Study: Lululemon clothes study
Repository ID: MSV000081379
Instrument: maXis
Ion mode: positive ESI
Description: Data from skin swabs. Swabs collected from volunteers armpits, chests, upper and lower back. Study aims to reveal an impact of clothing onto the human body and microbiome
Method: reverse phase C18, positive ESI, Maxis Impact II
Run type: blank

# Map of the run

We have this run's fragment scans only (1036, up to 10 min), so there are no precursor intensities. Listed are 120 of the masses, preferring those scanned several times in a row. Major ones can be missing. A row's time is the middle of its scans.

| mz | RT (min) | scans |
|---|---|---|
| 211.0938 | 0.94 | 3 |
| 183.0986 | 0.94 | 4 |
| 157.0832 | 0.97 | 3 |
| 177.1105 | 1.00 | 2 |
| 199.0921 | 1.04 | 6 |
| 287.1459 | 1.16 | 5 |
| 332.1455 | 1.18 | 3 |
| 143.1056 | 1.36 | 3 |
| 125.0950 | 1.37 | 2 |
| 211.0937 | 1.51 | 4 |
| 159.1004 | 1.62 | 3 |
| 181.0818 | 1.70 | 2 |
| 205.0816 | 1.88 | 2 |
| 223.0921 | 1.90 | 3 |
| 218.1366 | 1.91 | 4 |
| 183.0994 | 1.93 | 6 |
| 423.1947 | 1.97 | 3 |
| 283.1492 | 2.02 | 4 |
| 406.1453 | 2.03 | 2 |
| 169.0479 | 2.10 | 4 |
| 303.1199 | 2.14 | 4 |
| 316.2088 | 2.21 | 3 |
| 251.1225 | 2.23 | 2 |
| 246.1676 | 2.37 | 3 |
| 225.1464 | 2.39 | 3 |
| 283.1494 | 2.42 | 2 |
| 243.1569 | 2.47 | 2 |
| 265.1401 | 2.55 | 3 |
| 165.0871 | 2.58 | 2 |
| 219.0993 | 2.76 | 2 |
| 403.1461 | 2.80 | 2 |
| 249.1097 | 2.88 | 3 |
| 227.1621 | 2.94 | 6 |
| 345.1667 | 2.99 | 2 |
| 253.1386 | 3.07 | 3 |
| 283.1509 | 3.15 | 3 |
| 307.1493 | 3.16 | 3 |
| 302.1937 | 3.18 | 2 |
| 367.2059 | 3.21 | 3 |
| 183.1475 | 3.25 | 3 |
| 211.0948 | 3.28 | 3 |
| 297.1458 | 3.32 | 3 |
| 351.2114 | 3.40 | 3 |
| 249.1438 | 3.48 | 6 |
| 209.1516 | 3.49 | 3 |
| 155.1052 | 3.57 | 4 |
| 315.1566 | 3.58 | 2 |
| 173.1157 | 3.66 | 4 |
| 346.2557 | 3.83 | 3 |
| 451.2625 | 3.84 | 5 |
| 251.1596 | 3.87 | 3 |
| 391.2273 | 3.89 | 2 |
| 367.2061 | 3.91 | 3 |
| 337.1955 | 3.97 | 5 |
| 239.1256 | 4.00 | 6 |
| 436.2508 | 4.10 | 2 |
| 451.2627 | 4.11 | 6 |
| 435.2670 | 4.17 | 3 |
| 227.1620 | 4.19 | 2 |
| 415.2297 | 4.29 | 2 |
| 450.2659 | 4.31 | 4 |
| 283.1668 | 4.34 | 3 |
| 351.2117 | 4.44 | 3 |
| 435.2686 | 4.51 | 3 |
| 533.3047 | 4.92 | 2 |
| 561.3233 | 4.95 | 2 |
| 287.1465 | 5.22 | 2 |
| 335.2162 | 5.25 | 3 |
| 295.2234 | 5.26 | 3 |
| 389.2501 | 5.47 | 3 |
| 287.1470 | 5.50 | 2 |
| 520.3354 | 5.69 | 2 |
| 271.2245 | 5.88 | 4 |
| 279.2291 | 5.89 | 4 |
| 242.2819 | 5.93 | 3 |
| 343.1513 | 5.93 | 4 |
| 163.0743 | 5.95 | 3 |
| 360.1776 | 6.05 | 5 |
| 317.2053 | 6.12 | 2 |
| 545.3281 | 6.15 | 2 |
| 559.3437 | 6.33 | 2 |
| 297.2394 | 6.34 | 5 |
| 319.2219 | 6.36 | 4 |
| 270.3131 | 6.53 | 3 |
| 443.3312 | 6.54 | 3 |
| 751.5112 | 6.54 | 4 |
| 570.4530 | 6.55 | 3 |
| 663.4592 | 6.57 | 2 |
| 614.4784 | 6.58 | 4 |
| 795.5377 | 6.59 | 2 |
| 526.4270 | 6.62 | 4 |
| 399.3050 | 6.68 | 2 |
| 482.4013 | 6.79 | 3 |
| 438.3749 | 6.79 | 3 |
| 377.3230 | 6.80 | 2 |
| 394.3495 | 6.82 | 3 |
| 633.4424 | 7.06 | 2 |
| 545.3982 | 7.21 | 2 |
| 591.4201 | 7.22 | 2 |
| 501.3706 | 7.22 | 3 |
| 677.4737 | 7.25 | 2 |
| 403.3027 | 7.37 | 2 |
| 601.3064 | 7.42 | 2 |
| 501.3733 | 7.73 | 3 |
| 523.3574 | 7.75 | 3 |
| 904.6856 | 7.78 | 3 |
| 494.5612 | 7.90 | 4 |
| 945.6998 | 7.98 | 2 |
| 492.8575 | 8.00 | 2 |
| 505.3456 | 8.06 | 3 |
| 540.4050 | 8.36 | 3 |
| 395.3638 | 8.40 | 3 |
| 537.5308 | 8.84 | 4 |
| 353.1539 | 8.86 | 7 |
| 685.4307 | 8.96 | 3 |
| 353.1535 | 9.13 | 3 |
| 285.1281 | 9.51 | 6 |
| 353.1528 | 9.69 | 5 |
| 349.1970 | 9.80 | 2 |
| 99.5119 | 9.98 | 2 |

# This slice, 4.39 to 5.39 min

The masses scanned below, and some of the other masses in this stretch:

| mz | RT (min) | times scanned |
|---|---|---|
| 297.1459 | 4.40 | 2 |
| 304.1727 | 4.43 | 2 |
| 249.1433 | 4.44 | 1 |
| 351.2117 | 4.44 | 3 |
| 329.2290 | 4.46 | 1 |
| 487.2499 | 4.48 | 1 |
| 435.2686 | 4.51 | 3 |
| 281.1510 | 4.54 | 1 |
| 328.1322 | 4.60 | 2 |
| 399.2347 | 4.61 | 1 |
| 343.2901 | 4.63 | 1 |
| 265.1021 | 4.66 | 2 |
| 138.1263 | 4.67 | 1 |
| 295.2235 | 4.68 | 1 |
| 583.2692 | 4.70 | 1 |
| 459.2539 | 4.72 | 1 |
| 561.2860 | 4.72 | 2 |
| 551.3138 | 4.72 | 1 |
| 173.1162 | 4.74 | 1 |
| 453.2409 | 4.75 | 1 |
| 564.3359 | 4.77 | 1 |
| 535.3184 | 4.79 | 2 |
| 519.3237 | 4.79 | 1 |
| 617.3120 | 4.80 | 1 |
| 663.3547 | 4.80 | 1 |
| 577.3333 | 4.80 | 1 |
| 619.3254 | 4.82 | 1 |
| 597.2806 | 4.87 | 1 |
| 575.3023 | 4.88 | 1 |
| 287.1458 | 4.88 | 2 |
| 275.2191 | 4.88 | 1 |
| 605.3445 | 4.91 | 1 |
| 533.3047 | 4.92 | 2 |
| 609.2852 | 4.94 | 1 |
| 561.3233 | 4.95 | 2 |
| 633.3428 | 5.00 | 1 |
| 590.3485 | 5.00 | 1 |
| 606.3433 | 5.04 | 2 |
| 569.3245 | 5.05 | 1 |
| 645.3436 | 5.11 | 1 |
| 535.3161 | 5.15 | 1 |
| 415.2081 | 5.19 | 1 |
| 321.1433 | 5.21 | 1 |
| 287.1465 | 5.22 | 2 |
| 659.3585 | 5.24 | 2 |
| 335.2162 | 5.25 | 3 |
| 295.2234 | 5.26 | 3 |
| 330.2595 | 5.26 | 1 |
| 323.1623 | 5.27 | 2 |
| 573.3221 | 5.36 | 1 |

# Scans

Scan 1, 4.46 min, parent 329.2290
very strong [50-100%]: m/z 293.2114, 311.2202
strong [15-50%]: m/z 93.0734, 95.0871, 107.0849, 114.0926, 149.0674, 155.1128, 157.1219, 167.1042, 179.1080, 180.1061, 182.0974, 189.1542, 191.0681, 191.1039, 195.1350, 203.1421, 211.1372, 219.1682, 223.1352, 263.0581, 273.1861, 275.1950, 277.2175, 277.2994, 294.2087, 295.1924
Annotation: Best ion formula, uncertain: C18H33O5+. A better scan would help confirm this. Much of the strong signal is not assigned to this ion.

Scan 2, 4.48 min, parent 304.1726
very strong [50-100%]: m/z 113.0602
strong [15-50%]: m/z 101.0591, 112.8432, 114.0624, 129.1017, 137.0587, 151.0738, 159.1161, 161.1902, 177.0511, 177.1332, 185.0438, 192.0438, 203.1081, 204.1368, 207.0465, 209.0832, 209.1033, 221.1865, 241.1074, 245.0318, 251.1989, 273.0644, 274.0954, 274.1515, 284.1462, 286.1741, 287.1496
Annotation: Best ion formula, uncertain: C14H26NO6+. A better scan would help confirm this.

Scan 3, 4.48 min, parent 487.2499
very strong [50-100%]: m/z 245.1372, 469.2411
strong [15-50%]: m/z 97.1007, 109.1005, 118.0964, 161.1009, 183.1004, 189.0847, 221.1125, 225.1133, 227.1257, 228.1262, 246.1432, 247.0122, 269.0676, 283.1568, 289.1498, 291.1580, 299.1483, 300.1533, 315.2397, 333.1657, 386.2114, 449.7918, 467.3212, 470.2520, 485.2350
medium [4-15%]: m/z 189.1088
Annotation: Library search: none. Formula: undetermined. Losses from the precursor: H2O to 469.2411. Small ions: 118.0964 C4H12N3O+, 97.1007 C7H13+.

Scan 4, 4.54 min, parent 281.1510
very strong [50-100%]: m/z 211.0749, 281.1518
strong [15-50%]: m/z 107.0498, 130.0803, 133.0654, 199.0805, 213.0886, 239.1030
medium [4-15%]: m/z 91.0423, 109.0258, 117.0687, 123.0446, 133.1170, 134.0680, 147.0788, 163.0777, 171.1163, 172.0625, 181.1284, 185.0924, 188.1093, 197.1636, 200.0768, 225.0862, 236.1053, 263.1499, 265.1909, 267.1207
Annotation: Best ion formula, uncertain: C19H21O2+. A better scan would help confirm this.

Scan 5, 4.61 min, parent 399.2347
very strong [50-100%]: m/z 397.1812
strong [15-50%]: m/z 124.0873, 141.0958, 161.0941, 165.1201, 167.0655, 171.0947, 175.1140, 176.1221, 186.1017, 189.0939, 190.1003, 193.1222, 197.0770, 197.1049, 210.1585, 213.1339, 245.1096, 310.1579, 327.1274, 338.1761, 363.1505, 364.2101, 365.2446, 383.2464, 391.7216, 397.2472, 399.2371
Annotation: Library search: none. Formula: undetermined. Losses from the precursor: H2S to 365.2446.

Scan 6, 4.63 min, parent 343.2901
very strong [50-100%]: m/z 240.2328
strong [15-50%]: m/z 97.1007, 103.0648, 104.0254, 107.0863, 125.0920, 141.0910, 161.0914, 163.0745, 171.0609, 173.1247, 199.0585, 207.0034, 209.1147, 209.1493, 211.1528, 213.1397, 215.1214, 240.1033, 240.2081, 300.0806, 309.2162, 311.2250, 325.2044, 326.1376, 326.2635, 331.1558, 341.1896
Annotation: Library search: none. Formula: undetermined. Losses from the precursor: NH3 to 326.2635. Small ions: 107.0863 C8H11+, 97.1007 C7H13+.

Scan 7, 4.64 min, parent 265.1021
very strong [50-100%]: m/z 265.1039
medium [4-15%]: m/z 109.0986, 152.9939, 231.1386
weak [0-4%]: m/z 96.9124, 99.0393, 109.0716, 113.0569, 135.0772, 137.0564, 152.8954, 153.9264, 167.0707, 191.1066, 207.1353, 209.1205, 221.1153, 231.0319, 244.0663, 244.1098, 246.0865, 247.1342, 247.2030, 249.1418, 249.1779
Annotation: Best ion formula, uncertain: C12H18NaO5+. This ion alone may not settle the call.

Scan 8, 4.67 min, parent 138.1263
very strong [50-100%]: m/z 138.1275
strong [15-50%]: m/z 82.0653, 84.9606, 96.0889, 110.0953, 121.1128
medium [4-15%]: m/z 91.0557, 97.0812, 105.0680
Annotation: Best ion formula, uncertain: C9H16N+. A better scan would help confirm this.

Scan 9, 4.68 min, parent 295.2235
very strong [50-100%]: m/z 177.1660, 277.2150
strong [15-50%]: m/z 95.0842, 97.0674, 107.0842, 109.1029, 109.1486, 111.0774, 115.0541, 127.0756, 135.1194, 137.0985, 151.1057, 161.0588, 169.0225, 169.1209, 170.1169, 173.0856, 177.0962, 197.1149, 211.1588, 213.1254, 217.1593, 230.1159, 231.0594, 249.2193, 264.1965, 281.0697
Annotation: Composition C18H31O3+; not identified further. A better scan would help confirm this. Much of the strong signal is not assigned to this ion.

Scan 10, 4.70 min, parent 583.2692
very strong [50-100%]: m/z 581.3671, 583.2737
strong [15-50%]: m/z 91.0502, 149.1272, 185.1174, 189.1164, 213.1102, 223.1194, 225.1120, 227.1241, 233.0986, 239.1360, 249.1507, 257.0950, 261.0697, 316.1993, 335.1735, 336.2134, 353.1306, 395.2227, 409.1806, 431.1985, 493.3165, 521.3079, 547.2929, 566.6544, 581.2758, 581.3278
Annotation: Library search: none. Formula: undetermined. Losses from the precursor: HCl to 547.2929. Small ions: 149.1272 C6H17N2O2+.

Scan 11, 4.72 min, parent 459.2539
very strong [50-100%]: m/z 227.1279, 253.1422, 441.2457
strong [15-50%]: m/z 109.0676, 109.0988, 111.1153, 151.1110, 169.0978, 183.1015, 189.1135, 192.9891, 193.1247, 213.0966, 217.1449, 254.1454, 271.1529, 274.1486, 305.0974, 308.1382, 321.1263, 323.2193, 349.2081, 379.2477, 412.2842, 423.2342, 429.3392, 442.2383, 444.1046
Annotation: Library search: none. Formula: undetermined. Losses from the precursor: H2O to 441.2457, 2 H2O to 423.2342. Small ions: 111.1153 C8H15+.

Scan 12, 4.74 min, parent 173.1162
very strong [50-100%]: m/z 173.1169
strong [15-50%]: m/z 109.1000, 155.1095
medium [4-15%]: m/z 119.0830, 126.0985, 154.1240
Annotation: C9H17O3+; most likely C9H16O3 as [M+H]+. No structure assigned.

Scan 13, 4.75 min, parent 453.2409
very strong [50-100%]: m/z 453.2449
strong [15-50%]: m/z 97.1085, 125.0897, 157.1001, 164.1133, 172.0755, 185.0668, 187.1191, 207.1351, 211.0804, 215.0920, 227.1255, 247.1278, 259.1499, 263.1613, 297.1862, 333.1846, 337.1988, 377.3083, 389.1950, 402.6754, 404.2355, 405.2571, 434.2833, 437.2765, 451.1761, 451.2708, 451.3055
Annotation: Best ion formula, uncertain: C26H38KO4+. This ion alone may not settle the call. Much of the strong signal is not assigned to this ion.

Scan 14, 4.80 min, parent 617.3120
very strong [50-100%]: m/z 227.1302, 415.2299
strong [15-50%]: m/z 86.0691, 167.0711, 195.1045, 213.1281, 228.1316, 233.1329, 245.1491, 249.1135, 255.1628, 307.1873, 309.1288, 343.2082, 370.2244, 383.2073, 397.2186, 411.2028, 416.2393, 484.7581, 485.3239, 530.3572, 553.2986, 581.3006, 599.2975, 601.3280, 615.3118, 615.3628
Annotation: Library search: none. Formula: undetermined. Losses from the precursor: H2O to 599.2975, CH2O2 + H2O to 553.2986.

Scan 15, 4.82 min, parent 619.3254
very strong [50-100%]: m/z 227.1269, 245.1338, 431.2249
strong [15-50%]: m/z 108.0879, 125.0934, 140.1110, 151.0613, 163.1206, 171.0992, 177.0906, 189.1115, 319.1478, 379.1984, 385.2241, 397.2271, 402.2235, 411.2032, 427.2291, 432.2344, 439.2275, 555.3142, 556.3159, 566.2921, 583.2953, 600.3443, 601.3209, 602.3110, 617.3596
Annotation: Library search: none. Formula: undetermined. Losses from the precursor: H2O to 601.3209, CH2O2 + H2O to 555.3142.

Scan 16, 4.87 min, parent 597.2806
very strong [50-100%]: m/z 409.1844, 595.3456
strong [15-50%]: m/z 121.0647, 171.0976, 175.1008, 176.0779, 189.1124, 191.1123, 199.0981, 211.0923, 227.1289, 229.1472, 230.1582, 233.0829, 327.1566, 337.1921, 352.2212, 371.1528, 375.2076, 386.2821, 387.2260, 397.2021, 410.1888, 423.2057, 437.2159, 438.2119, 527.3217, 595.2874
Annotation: Best ion formula, uncertain: C28H46NaO12+.
Peak assignments:
121.0647: C8H9O+
171.0976: C7H16NaO3+
189.1124: C9H17O4+
199.0981: C10H15O4+
211.0923: C9H16NaO4+
227.1289: C12H19O4+
233.0829: C13H13O4+
371.1528: C14H27O11+
423.2057: C22H31O8+

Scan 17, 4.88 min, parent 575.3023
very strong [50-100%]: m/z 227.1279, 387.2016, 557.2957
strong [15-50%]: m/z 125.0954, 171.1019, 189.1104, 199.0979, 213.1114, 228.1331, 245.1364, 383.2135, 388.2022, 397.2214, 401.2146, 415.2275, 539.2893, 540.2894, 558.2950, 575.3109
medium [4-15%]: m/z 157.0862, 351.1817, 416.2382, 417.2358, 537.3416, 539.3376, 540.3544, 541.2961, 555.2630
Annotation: Best ion formula, uncertain: C28H47O12+.
Peak assignments:
125.0954: C8H13O+
157.0862: C8H13O3+
171.1019: C9H15O3+
189.1104: C9H17O4+
199.0979: C10H15O4+
213.1114: C11H17O4+
227.1279: C12H19O4+
245.1364: C12H21O5+
351.1817: C19H27O6+
387.2016: C19H31O8+
397.2214: C21H33O7+
401.2146: C20H33O8+
417.2358: C17H37O11+
539.2893: C28H43O10+ (loss of 2 H2O)
557.2957: C28H45O11+ (loss of H2O)
575.3109: precursor

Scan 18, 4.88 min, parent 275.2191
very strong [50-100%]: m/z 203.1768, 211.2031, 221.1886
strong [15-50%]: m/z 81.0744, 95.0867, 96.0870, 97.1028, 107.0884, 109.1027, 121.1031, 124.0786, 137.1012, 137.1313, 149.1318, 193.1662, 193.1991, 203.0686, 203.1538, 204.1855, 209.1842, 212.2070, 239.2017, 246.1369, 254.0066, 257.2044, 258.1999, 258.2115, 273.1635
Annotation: Best ion formula, uncertain: C15H31O4+. A better scan would help confirm this. Much of the strong signal is not assigned to this ion.

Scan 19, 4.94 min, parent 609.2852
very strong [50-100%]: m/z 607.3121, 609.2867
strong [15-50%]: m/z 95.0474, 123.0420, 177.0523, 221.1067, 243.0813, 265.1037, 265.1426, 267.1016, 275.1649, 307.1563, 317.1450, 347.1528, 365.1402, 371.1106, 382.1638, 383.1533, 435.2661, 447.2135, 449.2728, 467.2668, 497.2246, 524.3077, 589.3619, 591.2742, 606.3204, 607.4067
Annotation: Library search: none. Formula: undetermined. Losses from the precursor: H2O to 591.2742.

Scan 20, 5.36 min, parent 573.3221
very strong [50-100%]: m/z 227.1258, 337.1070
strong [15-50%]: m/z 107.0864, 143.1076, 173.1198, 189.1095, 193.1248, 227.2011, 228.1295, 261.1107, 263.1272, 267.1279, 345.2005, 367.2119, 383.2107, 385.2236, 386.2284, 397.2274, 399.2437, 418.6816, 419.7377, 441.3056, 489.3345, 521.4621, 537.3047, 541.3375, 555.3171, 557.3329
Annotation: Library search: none. Formula: undetermined. Losses from the precursor: H2O to 555.3171, 2 H2O to 537.3047. Small ions: 107.0864 C8H11+.

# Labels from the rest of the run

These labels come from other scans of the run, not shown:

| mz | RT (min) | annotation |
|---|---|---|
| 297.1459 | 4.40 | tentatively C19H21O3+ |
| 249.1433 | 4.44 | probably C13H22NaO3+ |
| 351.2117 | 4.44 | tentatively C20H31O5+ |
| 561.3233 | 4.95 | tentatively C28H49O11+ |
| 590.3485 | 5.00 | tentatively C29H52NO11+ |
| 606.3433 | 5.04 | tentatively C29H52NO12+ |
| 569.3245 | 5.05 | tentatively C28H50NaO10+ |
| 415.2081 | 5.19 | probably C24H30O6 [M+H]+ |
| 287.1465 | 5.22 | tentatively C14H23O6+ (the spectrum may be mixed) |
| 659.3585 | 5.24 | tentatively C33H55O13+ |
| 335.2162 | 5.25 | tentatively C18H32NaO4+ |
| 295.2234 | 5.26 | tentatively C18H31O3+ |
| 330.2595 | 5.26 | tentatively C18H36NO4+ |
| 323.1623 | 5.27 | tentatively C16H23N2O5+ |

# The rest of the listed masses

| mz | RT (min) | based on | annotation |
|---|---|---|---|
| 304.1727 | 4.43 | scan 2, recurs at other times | tentatively C14H26NO6+ (perhaps background, or a peak's tail) |
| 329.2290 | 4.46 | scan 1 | tentatively C18H33O5+ (the spectrum may be mixed) |
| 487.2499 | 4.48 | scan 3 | not assigned |
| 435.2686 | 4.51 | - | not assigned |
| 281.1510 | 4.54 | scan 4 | tentatively C19H21O2+ |
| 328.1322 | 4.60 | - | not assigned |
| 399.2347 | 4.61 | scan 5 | not assigned |
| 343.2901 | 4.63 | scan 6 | not assigned |
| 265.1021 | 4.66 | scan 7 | tentatively C12H18NaO5+ |
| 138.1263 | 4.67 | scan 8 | tentatively C9H16N+ |
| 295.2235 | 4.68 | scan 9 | probably C18H31O3+ (the spectrum may be mixed) |
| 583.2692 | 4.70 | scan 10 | not assigned |
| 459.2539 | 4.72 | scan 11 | not assigned |
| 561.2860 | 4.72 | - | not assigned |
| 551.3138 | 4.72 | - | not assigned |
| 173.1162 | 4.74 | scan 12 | probably C9H16O3 [M+H]+ |
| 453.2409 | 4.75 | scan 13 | tentatively C26H38KO4+ (the spectrum may be mixed) |
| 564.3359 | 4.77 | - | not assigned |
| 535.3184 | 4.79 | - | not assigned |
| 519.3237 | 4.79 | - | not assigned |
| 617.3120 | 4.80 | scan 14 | not assigned |
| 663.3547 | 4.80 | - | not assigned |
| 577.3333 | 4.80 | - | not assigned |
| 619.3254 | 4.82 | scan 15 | not assigned |
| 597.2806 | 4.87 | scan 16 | tentatively C28H46NaO12+ |
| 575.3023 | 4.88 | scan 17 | tentatively C28H47O12+ |
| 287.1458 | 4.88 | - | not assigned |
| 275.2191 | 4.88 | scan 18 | tentatively C15H31O4+ (the spectrum may be mixed) |
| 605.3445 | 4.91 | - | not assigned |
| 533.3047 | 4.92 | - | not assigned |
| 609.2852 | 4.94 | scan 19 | not assigned |
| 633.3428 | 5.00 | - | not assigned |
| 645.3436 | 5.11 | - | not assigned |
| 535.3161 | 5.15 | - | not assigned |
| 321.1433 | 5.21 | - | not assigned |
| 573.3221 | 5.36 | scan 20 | not assigned |